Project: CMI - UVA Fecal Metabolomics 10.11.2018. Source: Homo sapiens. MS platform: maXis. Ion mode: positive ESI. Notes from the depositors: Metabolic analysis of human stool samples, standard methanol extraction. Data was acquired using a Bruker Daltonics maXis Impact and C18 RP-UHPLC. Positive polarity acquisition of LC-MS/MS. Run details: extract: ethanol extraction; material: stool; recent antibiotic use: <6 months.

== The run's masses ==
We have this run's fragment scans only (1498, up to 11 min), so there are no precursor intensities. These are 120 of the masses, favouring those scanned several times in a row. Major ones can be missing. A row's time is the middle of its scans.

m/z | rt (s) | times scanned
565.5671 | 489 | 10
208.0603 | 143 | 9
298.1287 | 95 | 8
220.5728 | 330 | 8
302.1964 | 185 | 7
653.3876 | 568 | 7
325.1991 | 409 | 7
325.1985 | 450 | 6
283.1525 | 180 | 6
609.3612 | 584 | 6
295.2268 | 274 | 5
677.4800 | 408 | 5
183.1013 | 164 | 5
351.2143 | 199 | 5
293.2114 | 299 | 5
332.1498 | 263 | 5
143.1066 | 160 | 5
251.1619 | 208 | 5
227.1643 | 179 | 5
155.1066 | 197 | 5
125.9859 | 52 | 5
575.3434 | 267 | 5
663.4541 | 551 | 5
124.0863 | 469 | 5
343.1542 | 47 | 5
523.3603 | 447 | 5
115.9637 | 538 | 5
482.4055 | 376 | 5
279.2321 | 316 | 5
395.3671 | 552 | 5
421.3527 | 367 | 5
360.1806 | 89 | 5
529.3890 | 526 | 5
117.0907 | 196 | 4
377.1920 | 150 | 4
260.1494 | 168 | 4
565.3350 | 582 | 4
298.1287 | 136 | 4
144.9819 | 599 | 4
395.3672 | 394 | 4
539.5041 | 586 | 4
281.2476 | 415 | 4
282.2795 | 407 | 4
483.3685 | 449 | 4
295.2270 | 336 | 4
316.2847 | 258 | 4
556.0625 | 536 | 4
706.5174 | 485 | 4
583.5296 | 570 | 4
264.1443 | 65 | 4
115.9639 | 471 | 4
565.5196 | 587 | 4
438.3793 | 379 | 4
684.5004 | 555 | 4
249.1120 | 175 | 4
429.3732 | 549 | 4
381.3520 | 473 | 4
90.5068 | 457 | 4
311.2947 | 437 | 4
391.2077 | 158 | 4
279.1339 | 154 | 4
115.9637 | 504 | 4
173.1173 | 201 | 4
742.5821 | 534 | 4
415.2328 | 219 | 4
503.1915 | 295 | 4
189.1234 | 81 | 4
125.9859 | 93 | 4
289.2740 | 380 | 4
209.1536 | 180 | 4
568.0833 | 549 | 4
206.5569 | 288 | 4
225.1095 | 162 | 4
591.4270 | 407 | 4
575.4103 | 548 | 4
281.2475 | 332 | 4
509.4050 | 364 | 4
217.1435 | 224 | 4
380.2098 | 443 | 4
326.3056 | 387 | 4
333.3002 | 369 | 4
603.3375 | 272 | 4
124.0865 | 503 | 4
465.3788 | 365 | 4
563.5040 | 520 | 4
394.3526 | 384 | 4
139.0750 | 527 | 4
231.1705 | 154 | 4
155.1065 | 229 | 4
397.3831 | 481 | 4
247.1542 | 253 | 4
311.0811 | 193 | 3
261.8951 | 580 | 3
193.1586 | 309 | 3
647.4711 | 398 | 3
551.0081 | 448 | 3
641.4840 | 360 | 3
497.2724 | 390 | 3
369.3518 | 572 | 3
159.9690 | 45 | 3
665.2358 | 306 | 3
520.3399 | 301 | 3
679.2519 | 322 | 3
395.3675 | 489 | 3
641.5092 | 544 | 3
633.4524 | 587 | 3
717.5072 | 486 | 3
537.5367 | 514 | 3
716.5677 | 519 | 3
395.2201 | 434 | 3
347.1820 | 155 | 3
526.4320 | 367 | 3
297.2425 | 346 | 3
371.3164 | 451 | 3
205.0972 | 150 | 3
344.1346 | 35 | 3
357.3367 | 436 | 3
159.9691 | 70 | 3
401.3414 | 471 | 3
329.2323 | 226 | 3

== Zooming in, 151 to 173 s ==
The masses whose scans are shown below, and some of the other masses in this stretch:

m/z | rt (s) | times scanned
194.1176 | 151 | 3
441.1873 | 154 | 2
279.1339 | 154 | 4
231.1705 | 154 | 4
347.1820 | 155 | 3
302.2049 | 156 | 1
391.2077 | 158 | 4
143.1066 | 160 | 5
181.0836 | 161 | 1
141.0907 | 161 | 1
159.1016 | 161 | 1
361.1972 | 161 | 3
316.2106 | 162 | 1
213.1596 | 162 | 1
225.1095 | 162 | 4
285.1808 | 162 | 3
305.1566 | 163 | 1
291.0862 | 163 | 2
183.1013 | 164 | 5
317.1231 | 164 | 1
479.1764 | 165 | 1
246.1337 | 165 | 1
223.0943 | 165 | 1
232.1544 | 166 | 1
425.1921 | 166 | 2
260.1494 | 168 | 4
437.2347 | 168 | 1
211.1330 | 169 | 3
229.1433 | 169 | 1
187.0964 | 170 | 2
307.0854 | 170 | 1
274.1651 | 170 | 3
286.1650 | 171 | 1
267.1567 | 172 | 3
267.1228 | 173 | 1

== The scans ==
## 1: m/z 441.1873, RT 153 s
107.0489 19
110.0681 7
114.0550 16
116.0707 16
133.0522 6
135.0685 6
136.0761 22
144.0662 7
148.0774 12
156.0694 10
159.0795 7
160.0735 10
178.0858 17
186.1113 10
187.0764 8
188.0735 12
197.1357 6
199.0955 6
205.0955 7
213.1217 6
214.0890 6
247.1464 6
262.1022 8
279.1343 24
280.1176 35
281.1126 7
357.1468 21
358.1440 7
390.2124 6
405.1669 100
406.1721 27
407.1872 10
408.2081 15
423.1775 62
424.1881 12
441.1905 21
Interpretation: Ion formula probably C20H29N2O9+. This scan alone may not settle the call.

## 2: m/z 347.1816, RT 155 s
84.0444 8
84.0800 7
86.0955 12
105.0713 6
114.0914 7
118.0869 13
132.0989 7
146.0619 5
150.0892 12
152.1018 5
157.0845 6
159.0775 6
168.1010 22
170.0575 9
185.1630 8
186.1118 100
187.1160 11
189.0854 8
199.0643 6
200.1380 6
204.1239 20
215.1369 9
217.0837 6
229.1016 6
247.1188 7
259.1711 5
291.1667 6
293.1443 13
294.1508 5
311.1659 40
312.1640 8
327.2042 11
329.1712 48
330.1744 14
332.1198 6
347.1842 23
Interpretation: Ion formula probably C15H27N2O7+. This scan alone may not settle the call. Confidence 0.71.
Peak assignments: 84.0444 C4H6NO+; 84.0800 C5H10N+; 86.0955 C5H12N+; 114.0914 C6H12NO+; 118.0869 C5H12NO2+; 168.1010 C9H14NO2+; 186.1118 C9H16NO3+; 229.1016 C6H17N2O7+; 347.1842 precursor

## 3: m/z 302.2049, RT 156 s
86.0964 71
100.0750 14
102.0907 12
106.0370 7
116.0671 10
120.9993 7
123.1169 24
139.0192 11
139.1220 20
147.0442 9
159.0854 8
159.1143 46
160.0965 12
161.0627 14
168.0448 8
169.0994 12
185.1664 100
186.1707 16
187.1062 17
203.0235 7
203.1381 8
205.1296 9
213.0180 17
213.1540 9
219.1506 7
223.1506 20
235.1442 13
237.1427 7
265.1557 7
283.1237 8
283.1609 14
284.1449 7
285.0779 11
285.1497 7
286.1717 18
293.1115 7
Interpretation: Fragments with one fitting formula: 102.0907 C5H12NO+, 86.0964 C5H12N+. Commonly read as 86.0964 (leucine or isoleucine immonium), though other structures fit.

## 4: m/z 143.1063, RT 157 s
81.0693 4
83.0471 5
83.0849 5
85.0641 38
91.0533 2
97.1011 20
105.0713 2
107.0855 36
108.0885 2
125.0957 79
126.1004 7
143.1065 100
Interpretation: C8H15O2+; most likely C8H14O2 as [M+H]+. No structure assigned. Confidence 0.79.
Peak assignments: 81.0693 C6H9+; 83.0849 C6H11+; 85.0641 C5H9O+; 97.1011 C7H13+; 107.0855 C8H11+; 125.0957 C8H13O+; 143.1065 precursor

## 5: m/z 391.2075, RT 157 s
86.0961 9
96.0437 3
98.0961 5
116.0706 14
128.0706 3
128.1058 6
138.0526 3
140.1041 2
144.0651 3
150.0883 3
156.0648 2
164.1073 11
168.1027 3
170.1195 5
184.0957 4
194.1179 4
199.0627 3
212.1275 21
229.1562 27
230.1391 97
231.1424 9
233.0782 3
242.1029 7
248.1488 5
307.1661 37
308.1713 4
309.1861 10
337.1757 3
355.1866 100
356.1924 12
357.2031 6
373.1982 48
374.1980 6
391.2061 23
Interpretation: C17H31N2O8+; most likely C17H30N2O8 as [M+H]+. No structure assigned. Confidence 0.92. Likely class: Carboxylic acids and derivatives.
Possible structures for C17H30N2O8 [M+H]+ (probability): CC(C)CC(NCC(=O)C(O)C(O)C(O)CO)C(=O)N1CCCC1C(=O)O (in silico), p=17%; CCC(C)C(NCC(=O)C(O)C(O)C(O)CO)C(=O)N1CCCC1C(=O)O (in silico), p=3%; not listed, p=80%
Peak assignments: 86.0961 C5H12N+; 98.0961 C6H12N+; 116.0706 C5H10NO2+; 128.1058 C7H14NO+; 164.1073 C10H14NO+; 184.0957 C9H14NO3+; 194.1179 C11H16NO2+; 212.1275 C11H18NO3+; 230.1391 C11H20NO4+; 248.1488 C11H22NO5+; 355.1866 C17H27N2O6+; 391.2061 precursor

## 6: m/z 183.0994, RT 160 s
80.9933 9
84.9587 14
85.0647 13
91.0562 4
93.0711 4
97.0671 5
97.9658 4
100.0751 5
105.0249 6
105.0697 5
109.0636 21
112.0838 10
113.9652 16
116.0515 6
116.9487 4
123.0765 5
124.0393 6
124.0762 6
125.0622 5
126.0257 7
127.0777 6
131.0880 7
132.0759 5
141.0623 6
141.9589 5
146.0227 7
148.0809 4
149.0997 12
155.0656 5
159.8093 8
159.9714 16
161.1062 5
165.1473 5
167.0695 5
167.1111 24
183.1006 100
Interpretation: Fragments with one fitting formula: 124.0393 C6H6NO2+, 105.0697 C8H9+, 85.0647 C5H9O+.

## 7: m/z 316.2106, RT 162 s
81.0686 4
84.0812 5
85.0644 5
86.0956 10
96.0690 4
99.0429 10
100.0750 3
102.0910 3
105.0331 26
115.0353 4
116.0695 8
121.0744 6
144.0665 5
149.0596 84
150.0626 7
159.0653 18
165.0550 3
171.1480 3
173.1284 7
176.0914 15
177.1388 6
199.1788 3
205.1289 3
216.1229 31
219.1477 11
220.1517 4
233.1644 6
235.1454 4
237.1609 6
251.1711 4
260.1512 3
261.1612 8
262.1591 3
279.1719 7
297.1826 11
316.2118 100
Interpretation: Tentatively COC(=O)CCC(=O)OCCN1C(C)(C)CC(O)CC1(C)C or a related isomer (C16H29NO5, [M+H]+). Confidence 0.52.
Possible structures for C16H29NO5 [M+H]+ (probability): COC(=O)CCC(=O)OCCN1C(C)(C)CC(O)CC1(C)C, p=41%; C=C(CC(=O)OC)OOCCN1C(C)(C)CC(O)CC1(C)C, p=7%; COC(=O)CCC(=O)OCCN1C(C)(C)CCC(O)C1(C)C, p=5%; not listed, p=47%
Peak assignments: 84.0812 C5H10N+; 85.0644 C5H9O+; 86.0956 C5H12N+; 99.0429 C5H7O2+; 105.0331 C7H5O+; 116.0695 C5H10NO2+; 149.0596 C9H9O2+; 159.0653 C7H11O4+; 165.0550 C9H9O3+; 176.0914 C7H14NO4+; 216.1229 C10H18NO4+; 316.2118 precursor

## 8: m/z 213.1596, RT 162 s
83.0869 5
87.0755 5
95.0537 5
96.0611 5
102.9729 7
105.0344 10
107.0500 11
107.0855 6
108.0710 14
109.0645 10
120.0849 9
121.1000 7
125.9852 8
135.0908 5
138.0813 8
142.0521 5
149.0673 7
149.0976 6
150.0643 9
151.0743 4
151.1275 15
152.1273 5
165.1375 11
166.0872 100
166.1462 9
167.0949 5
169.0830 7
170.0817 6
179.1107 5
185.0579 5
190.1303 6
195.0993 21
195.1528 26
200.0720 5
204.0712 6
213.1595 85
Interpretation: Ion formula probably C11H21N2O2+.

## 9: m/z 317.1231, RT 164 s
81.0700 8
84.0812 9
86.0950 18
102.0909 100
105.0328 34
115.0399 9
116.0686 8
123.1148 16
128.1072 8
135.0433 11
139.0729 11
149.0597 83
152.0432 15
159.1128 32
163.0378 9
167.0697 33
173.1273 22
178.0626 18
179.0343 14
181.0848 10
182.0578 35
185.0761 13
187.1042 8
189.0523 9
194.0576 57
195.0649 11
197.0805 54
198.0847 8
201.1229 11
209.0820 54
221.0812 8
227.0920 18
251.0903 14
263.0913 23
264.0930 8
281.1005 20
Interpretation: Mass differences fit 2 H2O to 281.1005, 3 H2O to 263.0913. Fragments with one fitting formula: 159.1128 C7H15N2O2+, 128.1072 C7H14NO+, 102.0909 C5H12NO+, 81.0700 C6H9+.

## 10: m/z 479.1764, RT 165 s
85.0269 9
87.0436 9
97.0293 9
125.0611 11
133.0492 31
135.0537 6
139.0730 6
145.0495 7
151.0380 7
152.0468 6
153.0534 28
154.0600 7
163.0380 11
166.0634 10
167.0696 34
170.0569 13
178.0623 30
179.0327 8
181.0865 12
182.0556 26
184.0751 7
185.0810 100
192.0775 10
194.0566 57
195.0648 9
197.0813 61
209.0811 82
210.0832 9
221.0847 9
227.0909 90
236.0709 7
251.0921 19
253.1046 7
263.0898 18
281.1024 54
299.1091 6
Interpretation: [M+H]+ of C20H30O13; probably Kelampayoside A, COc1cc(OC2OC(COC3OCC(O)(CO)C3O)C(O)C(O)C2O)cc(OC)c1OC or a near isomer. Confidence 0.87. Likely class: Organooxygen compounds.
Possible structures for C20H30O13 [M+H]+ (probability): Kelampayoside A, COc1cc(OC2OC(COC3OCC(O)(CO)C3O)C(O)C(O)C2O)cc(OC)c1OC, p=24%; COc1cc(OC2OC(COC3OCC(O)C(O)C3O)C(O)C(O)C2O)cc(OC)c1OC, p=3%; not listed, p=73%
Peak assignments: 87.0436 C4H7O2+; 133.0492 C5H9O4+; 145.0495 C6H9O4+; 151.0380 C8H7O3+; 153.0534 C8H9O3+; 163.0380 C9H7O3+; 167.0696 C9H11O3+; 170.0569 C8H10O4+•; 178.0623 C10H10O3+•; 179.0327 C9H7O4+; 185.0810 C9H13O4+; 194.0566 C10H10O4+•; 195.0648 C10H11O4+; 197.0813 C10H13O4+; 209.0811 C11H13O4+; 227.0909 C11H15O5+; 263.0898 C14H15O5+

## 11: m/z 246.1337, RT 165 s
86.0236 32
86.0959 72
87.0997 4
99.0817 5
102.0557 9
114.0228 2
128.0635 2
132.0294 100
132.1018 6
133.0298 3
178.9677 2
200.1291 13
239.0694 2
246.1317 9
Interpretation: C11H20NO5+; most likely C11H19NO5 as [M+H]+. No structure assigned. Confidence 0.96. Likely class: Carboxylic acids and derivatives.
Possible structures for C11H19NO5 [M+H]+ (probability): CCCCCC(=O)CC(NCC(=O)O)C(=O)O (in silico), p=20%; not listed, p=80%
Peak assignments: 86.0236 C3H4NO2+; 86.0959 C5H12N+; 102.0557 C4H8NO2+; 132.0294 C4H6NO4+; 132.1018 C6H14NO2+; 246.1317 precursor

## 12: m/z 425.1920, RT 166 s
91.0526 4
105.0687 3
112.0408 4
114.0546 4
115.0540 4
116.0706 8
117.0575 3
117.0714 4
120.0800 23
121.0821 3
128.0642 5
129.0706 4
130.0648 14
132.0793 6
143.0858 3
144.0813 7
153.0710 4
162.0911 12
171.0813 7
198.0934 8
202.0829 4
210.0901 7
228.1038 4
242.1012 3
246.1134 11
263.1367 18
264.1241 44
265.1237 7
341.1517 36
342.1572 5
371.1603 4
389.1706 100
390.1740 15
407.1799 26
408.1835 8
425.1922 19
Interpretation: C20H29N2O8+; most likely C20H28N2O8 as [M+H]+. No structure assigned. Confidence 0.96.
Possible structures for C20H28N2O8 [M+H]+ (probability): O=C(CNC(Cc1ccccc1)C(=O)N1CCCC1C(=O)O)C(O)C(O)C(O)CO (in silico), p=19%; O=C(O)C1CCCN1C(=O)C(Cc1ccccc1)NCC1(O)OC(CO)C(O)C1O (in silico), p=4%; not listed, p=77%
Peak assignments: 116.0706 C5H10NO2+; 120.0800 C8H10N+; 130.0648 C9H8N+; 144.0813 C10H10N+; 162.0911 C10H12NO+; 210.0901 C14H12NO+; 264.1241 C17H16N2O+•; 371.1603 C20H23N2O5+; 389.1706 C20H25N2O6+; 407.1799 C20H27N2O7+; 425.1922 precursor

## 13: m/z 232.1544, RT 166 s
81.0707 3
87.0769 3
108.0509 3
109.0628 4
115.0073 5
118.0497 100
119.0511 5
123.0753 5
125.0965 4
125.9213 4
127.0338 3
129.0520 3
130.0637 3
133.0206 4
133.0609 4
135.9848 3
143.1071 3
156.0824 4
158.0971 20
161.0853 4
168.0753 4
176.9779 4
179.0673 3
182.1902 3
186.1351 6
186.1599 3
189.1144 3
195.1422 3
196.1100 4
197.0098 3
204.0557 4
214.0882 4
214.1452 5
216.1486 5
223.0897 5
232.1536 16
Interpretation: Ion formula C11H22NO4+; adduct and structure open. Confidence 0.92.
Peak assignments: 118.0497 C4H8NO3+; 232.1536 precursor

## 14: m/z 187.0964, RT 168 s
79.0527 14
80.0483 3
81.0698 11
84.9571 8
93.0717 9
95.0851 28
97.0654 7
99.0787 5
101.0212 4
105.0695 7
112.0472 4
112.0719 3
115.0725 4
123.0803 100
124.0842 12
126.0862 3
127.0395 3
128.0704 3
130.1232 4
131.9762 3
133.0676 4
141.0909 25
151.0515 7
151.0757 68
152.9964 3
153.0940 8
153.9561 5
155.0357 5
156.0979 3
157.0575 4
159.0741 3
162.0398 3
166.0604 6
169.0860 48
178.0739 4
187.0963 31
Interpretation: C9H15O4+; most likely C9H14O4 as [M+H]+. No structure assigned. Confidence 0.94.
Possible structures for C9H14O4 [M+H]+ (probability): 3-(7-oxooxepan-2-yl)propanoic acid, O=C(O)CCC1CCCCC(=O)O1, p=6%; not listed, p=94%
Peak assignments: 81.0698 C6H9+; 95.0851 C7H11+; 97.0654 C6H9O+; 105.0695 C8H9+; 123.0803 C8H11O+; 141.0909 C8H13O2+; 151.0757 C9H11O2+; 169.0860 C9H13O3+; 187.0963 precursor

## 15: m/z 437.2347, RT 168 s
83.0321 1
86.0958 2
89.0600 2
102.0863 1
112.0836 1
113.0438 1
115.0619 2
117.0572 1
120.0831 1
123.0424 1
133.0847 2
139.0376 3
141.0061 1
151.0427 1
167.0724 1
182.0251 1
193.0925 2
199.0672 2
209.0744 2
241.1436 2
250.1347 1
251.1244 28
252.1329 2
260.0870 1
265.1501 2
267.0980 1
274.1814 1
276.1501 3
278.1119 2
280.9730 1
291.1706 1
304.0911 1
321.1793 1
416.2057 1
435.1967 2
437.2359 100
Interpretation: Ion formula probably C18H38NaO10+. This ion alone may not settle the call.

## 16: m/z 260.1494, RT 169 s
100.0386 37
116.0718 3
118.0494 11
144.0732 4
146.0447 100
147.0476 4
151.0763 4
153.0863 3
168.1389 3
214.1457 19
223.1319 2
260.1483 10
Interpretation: C12H22NO5+; most likely C12H21NO5 as [M+H]+. No structure assigned. Confidence 0.97. Likely class: Carboxylic acids and derivatives.
Possible structures for C12H21NO5 [M+H]+ (probability): CCCCCC(=O)CC(NC(C)C(=O)O)C(=O)O (in silico), p=20%; not listed, p=80%
Peak assignments: 100.0386 C4H6NO2+; 118.0494 C4H8NO3+; 146.0447 C5H8NO4+; 260.1483 precursor

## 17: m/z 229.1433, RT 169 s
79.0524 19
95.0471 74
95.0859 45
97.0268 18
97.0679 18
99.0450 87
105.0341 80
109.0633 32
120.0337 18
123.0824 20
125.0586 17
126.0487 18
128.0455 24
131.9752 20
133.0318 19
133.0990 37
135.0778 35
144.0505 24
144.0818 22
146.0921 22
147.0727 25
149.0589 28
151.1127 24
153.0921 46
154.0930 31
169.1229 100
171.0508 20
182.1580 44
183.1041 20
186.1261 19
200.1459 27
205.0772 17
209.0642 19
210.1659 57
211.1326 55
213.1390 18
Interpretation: Mass differences fit H2O to 211.1326, C2H4O2 to 169.1229.

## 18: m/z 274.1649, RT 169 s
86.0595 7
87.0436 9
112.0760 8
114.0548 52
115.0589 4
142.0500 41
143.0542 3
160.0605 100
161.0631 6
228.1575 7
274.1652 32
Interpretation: C13H24NO5+; most likely C13H23NO5 as [M+H]+. No structure assigned. Confidence 0.99. Likely class: Carboxylic acids and derivatives.
Possible structures for C13H23NO5 [M+H]+ (probability): CCCCCC(=O)CC(NCCCC(=O)O)C(=O)O (in silico), p=21%; not listed, p=79%
Peak assignments: 86.0595 C4H8NO+; 87.0436 C4H7O2+; 112.0760 C6H10NO+; 114.0548 C5H8NO2+; 142.0500 C6H8NO3+; 160.0605 C6H10NO4+; 274.1652 precursor

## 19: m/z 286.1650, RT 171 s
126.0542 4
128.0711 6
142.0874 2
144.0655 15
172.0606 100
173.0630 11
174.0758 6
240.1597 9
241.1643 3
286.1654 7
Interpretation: C14H24NO5+; most likely C14H23NO5 as [M+H]+. No structure assigned. Confidence 0.97. Likely class: Carboxylic acids and derivatives.
Peak assignments: 128.0711 C6H10NO2+; 144.0655 C6H10NO3+; 172.0606 C7H10NO4+; 174.0758 C7H12NO4+; 240.1597 C13H22NO3+; 286.1654 precursor

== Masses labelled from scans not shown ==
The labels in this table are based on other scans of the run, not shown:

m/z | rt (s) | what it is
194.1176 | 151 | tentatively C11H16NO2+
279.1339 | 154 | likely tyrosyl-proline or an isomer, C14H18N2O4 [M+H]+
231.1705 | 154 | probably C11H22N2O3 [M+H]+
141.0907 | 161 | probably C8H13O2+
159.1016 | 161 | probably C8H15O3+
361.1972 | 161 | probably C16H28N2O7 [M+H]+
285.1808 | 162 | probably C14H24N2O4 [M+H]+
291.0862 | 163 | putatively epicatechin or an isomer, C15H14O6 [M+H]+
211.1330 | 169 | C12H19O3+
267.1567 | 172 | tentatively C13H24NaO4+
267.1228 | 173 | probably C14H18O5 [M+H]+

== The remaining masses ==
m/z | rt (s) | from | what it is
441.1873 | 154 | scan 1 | tentatively C20H29N2O9+
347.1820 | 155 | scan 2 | tentatively C15H27N2O7+
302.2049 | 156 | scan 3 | unlabelled
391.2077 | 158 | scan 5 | probably C17H30N2O8 [M+H]+
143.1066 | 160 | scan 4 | probably C8H14O2 [M+H]+
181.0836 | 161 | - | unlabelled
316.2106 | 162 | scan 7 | tentatively COC(=O)CCC(=O)OCCN1C(C)(C)CC(O)CC1(C)C or an isomer, C16H29NO5 [M+H]+, usually a lab contaminant
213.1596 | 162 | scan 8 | tentatively C11H21N2O2+
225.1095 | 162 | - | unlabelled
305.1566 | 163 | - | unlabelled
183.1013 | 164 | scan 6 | unlabelled
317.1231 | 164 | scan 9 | unlabelled
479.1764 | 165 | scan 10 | likely Kelampayoside A or an isomer, C20H30O13 [M+H]+
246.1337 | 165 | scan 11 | probably C11H19NO5 [M+H]+
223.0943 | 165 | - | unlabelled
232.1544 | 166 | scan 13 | C11H22NO4+
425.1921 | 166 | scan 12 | probably C20H28N2O8 [M+H]+
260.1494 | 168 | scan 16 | probably C12H21NO5 [M+H]+
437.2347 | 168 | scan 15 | tentatively C18H38NaO10+
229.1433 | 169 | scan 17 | unlabelled
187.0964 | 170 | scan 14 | probably C9H14O4 [M+H]+
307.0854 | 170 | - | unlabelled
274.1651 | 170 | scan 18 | probably C13H23NO5 [M+H]+
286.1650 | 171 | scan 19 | probably C14H23NO5 [M+H]+